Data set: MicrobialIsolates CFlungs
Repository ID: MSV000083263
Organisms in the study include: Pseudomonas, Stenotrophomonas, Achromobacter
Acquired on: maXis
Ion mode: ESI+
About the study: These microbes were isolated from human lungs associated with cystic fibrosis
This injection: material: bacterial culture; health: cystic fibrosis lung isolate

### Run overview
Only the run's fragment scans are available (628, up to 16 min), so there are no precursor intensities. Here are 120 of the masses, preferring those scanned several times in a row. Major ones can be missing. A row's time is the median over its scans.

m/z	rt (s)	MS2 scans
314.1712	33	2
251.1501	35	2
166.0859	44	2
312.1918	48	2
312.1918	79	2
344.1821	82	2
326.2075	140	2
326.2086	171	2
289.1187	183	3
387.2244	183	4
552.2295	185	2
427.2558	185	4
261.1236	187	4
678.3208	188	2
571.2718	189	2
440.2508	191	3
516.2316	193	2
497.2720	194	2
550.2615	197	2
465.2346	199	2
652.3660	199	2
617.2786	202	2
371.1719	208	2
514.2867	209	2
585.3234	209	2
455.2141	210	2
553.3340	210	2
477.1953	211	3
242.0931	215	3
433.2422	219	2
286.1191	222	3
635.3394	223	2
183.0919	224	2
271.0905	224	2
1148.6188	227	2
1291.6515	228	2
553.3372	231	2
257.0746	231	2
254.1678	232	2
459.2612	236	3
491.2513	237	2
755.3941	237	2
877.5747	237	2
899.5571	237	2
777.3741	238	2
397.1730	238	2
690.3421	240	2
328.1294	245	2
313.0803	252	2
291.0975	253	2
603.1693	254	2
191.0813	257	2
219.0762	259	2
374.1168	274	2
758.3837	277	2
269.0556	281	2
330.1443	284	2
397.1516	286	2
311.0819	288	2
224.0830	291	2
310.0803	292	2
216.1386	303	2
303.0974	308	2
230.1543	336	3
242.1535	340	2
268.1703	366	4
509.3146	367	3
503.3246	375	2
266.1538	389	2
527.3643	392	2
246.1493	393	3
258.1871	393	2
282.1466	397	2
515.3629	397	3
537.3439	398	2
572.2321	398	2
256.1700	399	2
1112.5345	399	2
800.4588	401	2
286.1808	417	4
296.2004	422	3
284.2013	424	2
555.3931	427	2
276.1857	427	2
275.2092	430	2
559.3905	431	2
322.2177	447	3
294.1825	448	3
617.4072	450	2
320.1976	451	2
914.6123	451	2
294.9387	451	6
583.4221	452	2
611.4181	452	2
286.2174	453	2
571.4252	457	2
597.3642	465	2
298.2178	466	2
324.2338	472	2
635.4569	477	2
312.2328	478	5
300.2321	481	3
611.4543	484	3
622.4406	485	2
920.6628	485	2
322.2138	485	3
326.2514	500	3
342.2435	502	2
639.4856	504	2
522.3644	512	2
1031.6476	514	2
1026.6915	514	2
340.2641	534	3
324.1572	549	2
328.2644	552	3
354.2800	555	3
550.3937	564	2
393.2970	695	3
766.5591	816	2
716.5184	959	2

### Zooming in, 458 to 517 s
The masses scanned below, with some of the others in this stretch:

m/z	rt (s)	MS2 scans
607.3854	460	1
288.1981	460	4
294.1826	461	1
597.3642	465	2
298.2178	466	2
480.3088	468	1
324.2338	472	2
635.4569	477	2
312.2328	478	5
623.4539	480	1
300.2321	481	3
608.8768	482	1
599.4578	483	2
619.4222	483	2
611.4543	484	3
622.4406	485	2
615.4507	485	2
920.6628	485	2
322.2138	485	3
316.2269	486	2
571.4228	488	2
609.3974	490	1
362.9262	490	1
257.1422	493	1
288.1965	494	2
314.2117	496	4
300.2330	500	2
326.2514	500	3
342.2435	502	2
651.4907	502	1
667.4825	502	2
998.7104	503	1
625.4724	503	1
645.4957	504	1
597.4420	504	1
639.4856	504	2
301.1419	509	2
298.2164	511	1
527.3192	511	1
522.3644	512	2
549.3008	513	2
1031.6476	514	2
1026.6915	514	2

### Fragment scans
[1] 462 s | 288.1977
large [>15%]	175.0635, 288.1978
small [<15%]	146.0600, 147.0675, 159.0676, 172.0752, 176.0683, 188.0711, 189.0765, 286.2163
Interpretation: Ion formula C18H26NO2+; adduct and structure open.
Peak assignments:
- 146.0600: C9H8NO+
- 172.0752: C11H10NO+
- 175.0635: C10H9NO2+•
- 188.0711: C11H10NO2+
- 288.1978: C18H26NO2+ precursor

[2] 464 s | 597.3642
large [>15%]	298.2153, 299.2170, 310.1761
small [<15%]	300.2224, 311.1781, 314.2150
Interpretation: C36H50N2NaO4+; most likely C18H25NO2 as [2M+Na]+. No structure assigned. Another ion of the same compound would help confirm this.
Peak assignments:
- 310.1761: C18H25NNaO2+

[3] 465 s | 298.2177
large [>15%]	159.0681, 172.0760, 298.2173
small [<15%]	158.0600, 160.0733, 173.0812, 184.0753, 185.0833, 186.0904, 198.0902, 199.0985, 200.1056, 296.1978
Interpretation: [M+H]+ of C20H27NO; a weak lead is CCCCCCCCC=CCc1cc(=O)c2ccccc2[nH]1 or something close to it.
Peak assignments:
- 158.0600: C10H8NO+
- 159.0681: C10H9NO+•
- 172.0760: C11H10NO+
- 184.0753: C12H10NO+
- 186.0904: C12H12NO+
- 198.0902: C13H12NO+
- 298.2173: C20H28NO+ precursor
Ranked candidates for C20H27NO [M+H]+:
- CCCCCCCCC=CCc1cc(=O)c2ccccc2[nH]1 40%
- 2-[(E)-dec-1-enyl]-1-methylquinolin-4-one, CCCCCCCCC=Cc1cc(=O)c2ccccc2n1C 6%
- 2-octyl-1-prop-1-enylquinolin-4-one, CC=Cn1c(CCCCCCCC)cc(=O)c2ccccc21 4%
- other 50%

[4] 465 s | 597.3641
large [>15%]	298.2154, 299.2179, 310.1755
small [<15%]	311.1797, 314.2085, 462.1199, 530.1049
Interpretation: C36H50N2NaO4+; most likely C18H25NO2 as [2M+Na]+. No structure assigned. Another ion of the same compound would help confirm this.
Peak assignments:
- 310.1755: C18H25NNaO2+
- 314.2085: C18H29NNaO2+

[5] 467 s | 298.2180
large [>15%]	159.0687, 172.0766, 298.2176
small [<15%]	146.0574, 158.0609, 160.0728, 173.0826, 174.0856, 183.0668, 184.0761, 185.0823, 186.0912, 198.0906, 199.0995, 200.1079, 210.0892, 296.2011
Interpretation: [M+H]+ of C20H27NO; a weak lead is CCCCCCCCC=CCc1cc(=O)c2ccccc2[nH]1 or something close to it.
Peak assignments:
- 159.0687: C10H9NO+•
- 172.0766: C11H10NO+
- 184.0761: C12H10NO+
- 186.0912: C12H12NO+
- 198.0906: C13H12NO+
- 200.1079: C13H14NO+ (C7H14 lost)
- 298.2176: C20H28NO+ precursor
Ranked candidates for C20H27NO [M+H]+:
- CCCCCCCCC=CCc1cc(=O)c2ccccc2[nH]1 39%
- 2-[(E)-dec-1-enyl]-1-methylquinolin-4-one, CCCCCCCCC=Cc1cc(=O)c2ccccc2n1C 6%
- 2-octyl-1-prop-1-enylquinolin-4-one, CC=Cn1c(CCCCCCCC)cc(=O)c2ccccc21 4%
- other 51%

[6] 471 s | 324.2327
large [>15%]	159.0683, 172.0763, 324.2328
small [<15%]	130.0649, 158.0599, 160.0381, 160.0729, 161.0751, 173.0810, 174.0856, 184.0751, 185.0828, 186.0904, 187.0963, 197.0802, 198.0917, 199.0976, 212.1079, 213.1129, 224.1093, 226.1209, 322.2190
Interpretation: Tentative composition C22H30NO+.
Peak assignments:
- 158.0599: C10H8NO+
- 159.0683: C10H9NO+•
- 172.0763: C11H10NO+
- 184.0751: C12H10NO+
- 186.0904: C12H12NO+
- 198.0917: C13H12NO+
- 212.1079: C14H14NO+
- 226.1209: C15H16NO+ (C7H14 lost)
- 324.2328: C22H30NO+ precursor

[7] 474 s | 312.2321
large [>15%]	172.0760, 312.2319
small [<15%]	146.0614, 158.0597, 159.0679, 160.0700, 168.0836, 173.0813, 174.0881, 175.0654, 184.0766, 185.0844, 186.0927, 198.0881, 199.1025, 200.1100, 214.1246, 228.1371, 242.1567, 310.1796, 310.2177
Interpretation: Candidate ion formulas, none certain: C21H30NO+ 0.76. Top candidate: [M+H]+ of C21H29NO. Assuming C21H30NO+: fragments: 172.0760 C11H10NO+, 158.0597 C10H8NO+.

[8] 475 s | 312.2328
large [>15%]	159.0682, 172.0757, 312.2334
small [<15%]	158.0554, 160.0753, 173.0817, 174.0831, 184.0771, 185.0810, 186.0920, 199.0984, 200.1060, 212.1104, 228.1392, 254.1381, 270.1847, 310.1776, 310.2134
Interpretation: C21H30NO+; most likely C21H29NO as [M+H]+. No structure assigned.
Peak assignments:
- 159.0682: C10H9NO+•
- 160.0753: C10H10NO+
- 172.0757: C11H10NO+
- 186.0920: C12H12NO+
- 200.1060: C13H14NO+
- 270.1847: C18H24NO+ (C3H6 lost)
- 312.2334: C21H30NO+ precursor
Ranked candidates for C21H29NO [M+H]+:
- 2-(3'-(2'-hexylcyclopropyl)propyl)-4-hydroxyquinoline, CCCCCCC1CC1CCCc1cc(=O)c2ccccc2[nH]1 8%
- CCCCCCCCCC=CCc1cc(=O)c2ccccc2[nH]1 (in silico) 7%
- other 85%

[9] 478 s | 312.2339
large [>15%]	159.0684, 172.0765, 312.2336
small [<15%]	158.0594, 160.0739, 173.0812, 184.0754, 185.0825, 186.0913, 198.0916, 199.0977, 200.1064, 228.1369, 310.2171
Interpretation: C21H30NO+; most likely C21H29NO as [M+H]+. No structure assigned.
Peak assignments:
- 158.0594: C10H8NO+
- 159.0684: C10H9NO+•
- 172.0765: C11H10NO+
- 184.0754: C12H10NO+
- 186.0913: C12H12NO+
- 198.0916: C13H12NO+
- 200.1064: C13H14NO+
- 312.2336: C21H30NO+ precursor
Ranked candidates for C21H29NO [M+H]+:
- 2-(3'-(2'-hexylcyclopropyl)propyl)-4-hydroxyquinoline, CCCCCCC1CC1CCCc1cc(=O)c2ccccc2[nH]1 8%
- CCCCCCCCCC=CCc1cc(=O)c2ccccc2[nH]1 (in silico) 7%
- other 85%

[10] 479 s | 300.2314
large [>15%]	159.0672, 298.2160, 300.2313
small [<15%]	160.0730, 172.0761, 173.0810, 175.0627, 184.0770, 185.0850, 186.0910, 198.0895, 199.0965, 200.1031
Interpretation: Ion formula C20H30NO+; adduct and structure open. Likely class: Quinolines and derivatives.
Peak assignments:
- 159.0672: C10H9NO+•
- 172.0761: C11H10NO+
- 186.0910: C12H12NO+
- 300.2313: C20H30NO+ precursor

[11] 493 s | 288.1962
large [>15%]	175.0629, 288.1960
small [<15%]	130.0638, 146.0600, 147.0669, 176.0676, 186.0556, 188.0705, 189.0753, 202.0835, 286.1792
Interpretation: Ion formula C18H26NO2+; adduct and structure open.
Peak assignments:
- 146.0600: C9H8NO+
- 175.0629: C10H9NO2+•
- 188.0705: C11H10NO2+
- 288.1960: C18H26NO2+ precursor

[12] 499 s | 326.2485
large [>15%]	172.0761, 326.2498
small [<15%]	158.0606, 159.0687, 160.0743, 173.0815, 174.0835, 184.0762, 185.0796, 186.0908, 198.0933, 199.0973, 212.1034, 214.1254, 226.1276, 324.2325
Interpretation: C22H32NO+; most likely C22H31NO as [M+H]+. No structure assigned. Likely class: Quinolines and derivatives.
Peak assignments:
- 158.0606: C10H8NO+
- 159.0687: C10H9NO+•
- 172.0761: C11H10NO+
- 184.0762: C12H10NO+
- 186.0908: C12H12NO+
- 326.2498: C22H32NO+ precursor

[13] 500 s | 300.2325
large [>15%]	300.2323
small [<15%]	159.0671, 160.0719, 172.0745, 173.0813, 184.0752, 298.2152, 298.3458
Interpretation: [M+H]+ of C20H29NO; a weak lead is 2-Undecyl-4(1H)-quinolinone, CCCCCCCCCCCc1cc(=O)c2ccccc2[nH]1 or something close to it. Likely class: Quinolines and derivatives.
Peak assignments:
- 159.0671: C10H9NO+•
- 172.0745: C11H10NO+
- 300.2323: C20H30NO+ precursor

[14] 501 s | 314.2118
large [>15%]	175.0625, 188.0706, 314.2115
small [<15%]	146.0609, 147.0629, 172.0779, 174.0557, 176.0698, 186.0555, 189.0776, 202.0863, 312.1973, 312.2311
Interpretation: C20H28NO2+; most likely C20H27NO2 as [M+H]+. No structure assigned. Likely class: Quinolines and derivatives.
Peak assignments:
- 146.0609: C9H8NO+
- 174.0557: C10H8NO2+
- 175.0625: C10H9NO2+•
- 176.0698: C10H10NO2+
- 186.0555: C11H8NO2+
- 188.0706: C11H10NO2+
- 189.0776: C11H11NO2+•
- 202.0863: C12H12NO2+
- 314.2115: C20H28NO2+ precursor
Ranked candidates for C20H27NO2 [M+H]+:
- 1-hydroxy-2-[(Z)-undec-4-enyl]quinolin-4-one, CCCCCCC=CCCCc1cc(=O)c2ccccc2n1O 22%
- CCCCCCC=CCCCc1[nH]c2ccccc2c(=O)c1O (in silico) 3%
- other 75%

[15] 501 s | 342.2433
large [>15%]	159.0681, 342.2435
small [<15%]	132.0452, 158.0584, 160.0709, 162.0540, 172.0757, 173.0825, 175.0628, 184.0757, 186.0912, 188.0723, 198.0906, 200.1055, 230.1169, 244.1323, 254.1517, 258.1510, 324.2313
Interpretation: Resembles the [M+H]+ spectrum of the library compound (CCCCCC=CCc1c(C)c(O)c2ccccc2[n+]1[O-], m/z 286.1802); the precursor differs by +C4H8. That gives C22H31NO2 ([M+H]+). The formula is firmer than the structure.
Peak assignments:
- 132.0452: C8H6NO+
- 159.0681: C10H9NO+•
- 162.0540: C9H8NO2+
- 172.0757: C11H10NO+
- 173.0825: C11H11NO+•
- 175.0628: C10H9NO2+•
- 184.0757: C12H10NO+
- 186.0912: C12H12NO+
- 198.0906: C13H12NO+
- 200.1055: C13H14NO+
- 230.1169: C14H16NO2+
- 244.1323: C15H18NO2+ (C7H14 lost)
- 254.1517: C17H20NO+ (C5H12O lost)
- 324.2313: C22H30NO+ (H2O lost)
- 342.2435: C22H32NO2+ precursor

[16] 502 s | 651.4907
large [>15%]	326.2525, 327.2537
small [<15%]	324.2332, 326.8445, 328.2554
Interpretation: Comes out with scan 12, and the two masses fit one molecule, C22H31NO, as [M+H]+ there and [2M+H]+ here. So this ion is probably C44H63N2O2+.

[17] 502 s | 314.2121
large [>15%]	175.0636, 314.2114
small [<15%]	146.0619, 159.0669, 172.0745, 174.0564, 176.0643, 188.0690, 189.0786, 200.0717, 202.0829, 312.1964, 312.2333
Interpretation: C20H28NO2+; most likely C20H27NO2 as [M+H]+. No structure assigned.
Peak assignments:
- 159.0669: C10H9NO+•
- 172.0745: C11H10NO+
- 175.0636: C10H9NO2+•
- 188.0690: C11H10NO2+
- 189.0786: C11H11NO2+•
- 200.0717: C12H10NO2+
- 314.2114: C20H28NO2+ precursor
Ranked candidates for C20H27NO2 [M+H]+:
- 1-hydroxy-2-[(Z)-undec-4-enyl]quinolin-4-one, CCCCCCC=CCCCc1cc(=O)c2ccccc2n1O 22%
- CCCCCCC=CCCCc1[nH]c2ccccc2c(=O)c1O (in silico) 3%
- other 75%

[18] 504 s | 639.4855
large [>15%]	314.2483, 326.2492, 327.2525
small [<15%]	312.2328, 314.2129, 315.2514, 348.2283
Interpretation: Candidate ion formulas, none certain: C38H63N4O4+ 0.08.

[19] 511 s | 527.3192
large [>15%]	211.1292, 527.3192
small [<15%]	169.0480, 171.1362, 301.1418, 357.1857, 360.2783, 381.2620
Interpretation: [M+Na]+ of C26H48O9; a weak lead is Rha-C10-C10, CCCCCCCC(CC(=O)O)OC(=O)CC(CCCCCCC)OC1OC(C)C(O)C(O)C1O or something close to it.
Peak assignments:
- 169.0480: C6H10NaO4+
- 211.1292: C10H20NaO3+
- 357.1857: C16H30NaO7+
- 527.3192: C26H48NaO9+ precursor

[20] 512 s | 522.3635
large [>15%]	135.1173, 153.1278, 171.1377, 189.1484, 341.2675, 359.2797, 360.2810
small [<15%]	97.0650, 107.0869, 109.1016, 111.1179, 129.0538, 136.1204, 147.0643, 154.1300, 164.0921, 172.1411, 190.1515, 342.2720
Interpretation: Elutes with scan 19, and together they fit one molecule, C26H48O9, as [M+Na]+ there and [M+NH4]+ here. So this ion is probably C26H52NO9+.
Peak assignments:
- 97.0650: C6H9O+
- 109.1016: C8H13+
- 111.1179: C8H15+
- 129.0538: C6H9O3+
- 135.1173: C10H15+
- 147.0643: C6H11O4+
- 153.1278: C10H17O+
- 171.1377: C10H19O2+
- 189.1484: C10H21O3+
- 341.2675: C20H37O4+
- 359.2797: C20H39O5+

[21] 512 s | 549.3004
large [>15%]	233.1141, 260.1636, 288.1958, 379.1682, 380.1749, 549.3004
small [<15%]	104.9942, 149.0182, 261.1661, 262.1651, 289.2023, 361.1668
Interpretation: Appears at about the same time as scan 19, and the two masses fit one molecule, C26H48O9, as [M+Na]+ there and [M+2Na-H]+ here. Going by this scan only: Candidate ion formulas, none certain: C29H45N2O6S+ 0.15.

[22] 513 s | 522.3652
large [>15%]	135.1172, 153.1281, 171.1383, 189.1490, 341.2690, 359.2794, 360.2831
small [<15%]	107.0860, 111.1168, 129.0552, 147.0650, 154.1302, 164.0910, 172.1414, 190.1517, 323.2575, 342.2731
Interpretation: Appears at about the same time as scan 19, and together they fit one molecule, C26H48O9, as [M+Na]+ there and [M+NH4]+ here. The ion is then C26H52NO9+.
Peak assignments:
- 129.0552: C6H9O3+
- 135.1172: C10H15+
- 147.0650: C6H11O4+
- 153.1281: C10H17O+
- 164.0910: C6H14NO4+
- 171.1383: C10H19O2+
- 189.1490: C10H21O3+
- 341.2690: C20H37O4+
- 359.2794: C20H39O5+

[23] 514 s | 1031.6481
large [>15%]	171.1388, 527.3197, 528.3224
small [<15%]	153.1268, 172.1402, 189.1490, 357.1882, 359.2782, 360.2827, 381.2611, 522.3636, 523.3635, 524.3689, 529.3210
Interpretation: Elutes with scan 19, and together they fit one molecule, C26H48O9, as [M+Na]+ there and [2M+Na]+ here. So this ion is probably C52H96NaO18+.

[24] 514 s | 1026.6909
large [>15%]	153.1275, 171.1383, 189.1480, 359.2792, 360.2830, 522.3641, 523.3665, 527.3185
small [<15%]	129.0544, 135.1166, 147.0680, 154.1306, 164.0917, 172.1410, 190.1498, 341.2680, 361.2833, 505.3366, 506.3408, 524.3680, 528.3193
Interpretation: Comes out with scan 19, and the two masses fit one molecule, C26H48O9, as [M+Na]+ there and [2M+NH4]+ here. [2M+NH4]+ of C26H48O9; a weak lead is Rha-C10-C10, CCCCCCCC(CC(=O)O)OC(=O)CC(CCCCCCC)OC1OC(C)C(O)C(O)C1O or something close to it. Another ion of the same compound would help confirm this.
Peak assignments:
- 129.0544: C6H9O3+
- 135.1166: C10H15+
- 153.1275: C10H17O+
- 171.1383: C10H19O2+
- 189.1480: C10H21O3+
- 341.2680: C20H37O4+
- 359.2792: C20H39O5+
- 505.3366: C26H49O9+

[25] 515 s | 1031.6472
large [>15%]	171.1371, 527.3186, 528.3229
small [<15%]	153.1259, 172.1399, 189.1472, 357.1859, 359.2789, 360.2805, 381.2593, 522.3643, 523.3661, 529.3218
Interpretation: Appears at about the same time as scan 19, and the two masses fit one molecule, C26H48O9, as [M+Na]+ there and [2M+Na]+ here. That would make the ion C52H96NaO18+.

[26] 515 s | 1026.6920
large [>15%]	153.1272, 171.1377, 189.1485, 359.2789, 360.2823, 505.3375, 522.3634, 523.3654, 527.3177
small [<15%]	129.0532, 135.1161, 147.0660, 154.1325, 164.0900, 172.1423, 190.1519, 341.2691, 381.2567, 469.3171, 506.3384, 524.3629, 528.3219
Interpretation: Comes out with scan 19, and the two masses fit one molecule, C26H48O9, as [M+Na]+ there and [2M+NH4]+ here. [2M+NH4]+ of C26H48O9; a weak lead is Rha-C10-C10, CCCCCCCC(CC(=O)O)OC(=O)CC(CCCCCCC)OC1OC(C)C(O)C(O)C1O or something close to it. Another ion of the same compound would help confirm this.
Peak assignments:
- 135.1161: C10H15+
- 147.0660: C6H11O4+
- 153.1272: C10H17O+
- 171.1377: C10H19O2+
- 189.1485: C10H21O3+
- 341.2691: C20H37O4+
- 359.2789: C20H39O5+
- 381.2567: C29H33+
- 505.3375: C26H49O9+

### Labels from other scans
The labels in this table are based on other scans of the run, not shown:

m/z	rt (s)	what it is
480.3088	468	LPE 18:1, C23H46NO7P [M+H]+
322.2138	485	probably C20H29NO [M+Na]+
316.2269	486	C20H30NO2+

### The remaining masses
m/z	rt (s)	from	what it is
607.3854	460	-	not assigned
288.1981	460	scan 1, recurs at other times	C18H26NO2+ (perhaps background, or a peak's tail)
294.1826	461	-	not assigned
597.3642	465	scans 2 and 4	probably C18H25NO2 [2M+Na]+
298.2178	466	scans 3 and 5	tentatively CCCCCCCCC=CCc1cc(=O)c2ccccc2[nH]1 or an isomer, C20H27NO [M+H]+
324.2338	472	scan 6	tentatively C22H30NO+
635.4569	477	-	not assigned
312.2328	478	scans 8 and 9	probably C21H29NO [M+H]+
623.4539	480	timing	probably [2M+H]+ of the molecule that gives 312.2328 (C21H29NO)
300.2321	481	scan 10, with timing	probably [M+H]+ of the molecule that gives 322.2138 (C20H29NO)
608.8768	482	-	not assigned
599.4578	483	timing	probably [2M+H]+ of the molecule that gives 322.2138 (C20H29NO)
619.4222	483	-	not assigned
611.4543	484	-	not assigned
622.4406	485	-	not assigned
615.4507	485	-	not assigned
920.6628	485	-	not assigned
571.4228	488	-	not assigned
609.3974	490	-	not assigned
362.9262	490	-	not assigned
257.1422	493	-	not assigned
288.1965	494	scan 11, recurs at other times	C18H26NO2+ (perhaps background, or a peak's tail)
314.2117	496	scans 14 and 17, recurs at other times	probably C20H27NO2 [M+H]+ (perhaps background, or a peak's tail)
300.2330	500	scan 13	tentatively 2-Undecyl-4(1H)-quinolinone or an isomer, C20H29NO [M+H]+
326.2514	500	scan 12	probably C22H31NO [M+H]+
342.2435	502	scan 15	probably C22H31NO2 [M+H]+
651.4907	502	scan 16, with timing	probably [2M+H]+ of the molecule that gives 326.2514 (C22H31NO)
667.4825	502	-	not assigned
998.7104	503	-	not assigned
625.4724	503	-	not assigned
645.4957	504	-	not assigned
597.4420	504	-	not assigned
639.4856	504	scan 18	not assigned
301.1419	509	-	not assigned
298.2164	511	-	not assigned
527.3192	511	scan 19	tentatively Rha-C10-C10 or an isomer, C26H48O9 [M+Na]+
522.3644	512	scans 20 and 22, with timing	probably [M+NH4]+ of the molecule that gives 527.3192 (tentatively Rha-C10-C10 or an isomer)
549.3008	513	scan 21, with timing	probably [M+2Na-H]+ of the molecule that gives 527.3192 (tentatively Rha-C10-C10 or an isomer)
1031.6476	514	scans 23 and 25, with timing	probably [2M+Na]+ of the molecule that gives 527.3192 (tentatively Rha-C10-C10 or an isomer)
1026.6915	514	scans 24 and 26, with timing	probably [2M+NH4]+ of the molecule that gives 527.3192 (tentatively Rha-C10-C10 or an isomer)

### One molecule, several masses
- At 478 s, 2 masses probably come from one molecule, C21H29NO: 312.2328 [M+H]+ and 623.4539 [2M+H]+.
- At 485 s, 3 masses probably come from one molecule, C20H29NO: 322.2138 [M+Na]+, 300.2321 [M+H]+ and 599.4578 [2M+H]+.
- At 500 s, 2 masses probably come from one molecule, C22H31NO: 326.2514 [M+H]+ and 651.4907 [2M+H]+.
- At 511 s, 5 masses probably come from one molecule, tentatively Rha-C10-C10 or an isomer (C26H48O9): 527.3192 [M+Na]+, 522.3644 [M+NH4]+, 549.3008 [M+2Na-H]+, 1031.6476 [2M+Na]+ and 1026.6915 [2M+NH4]+.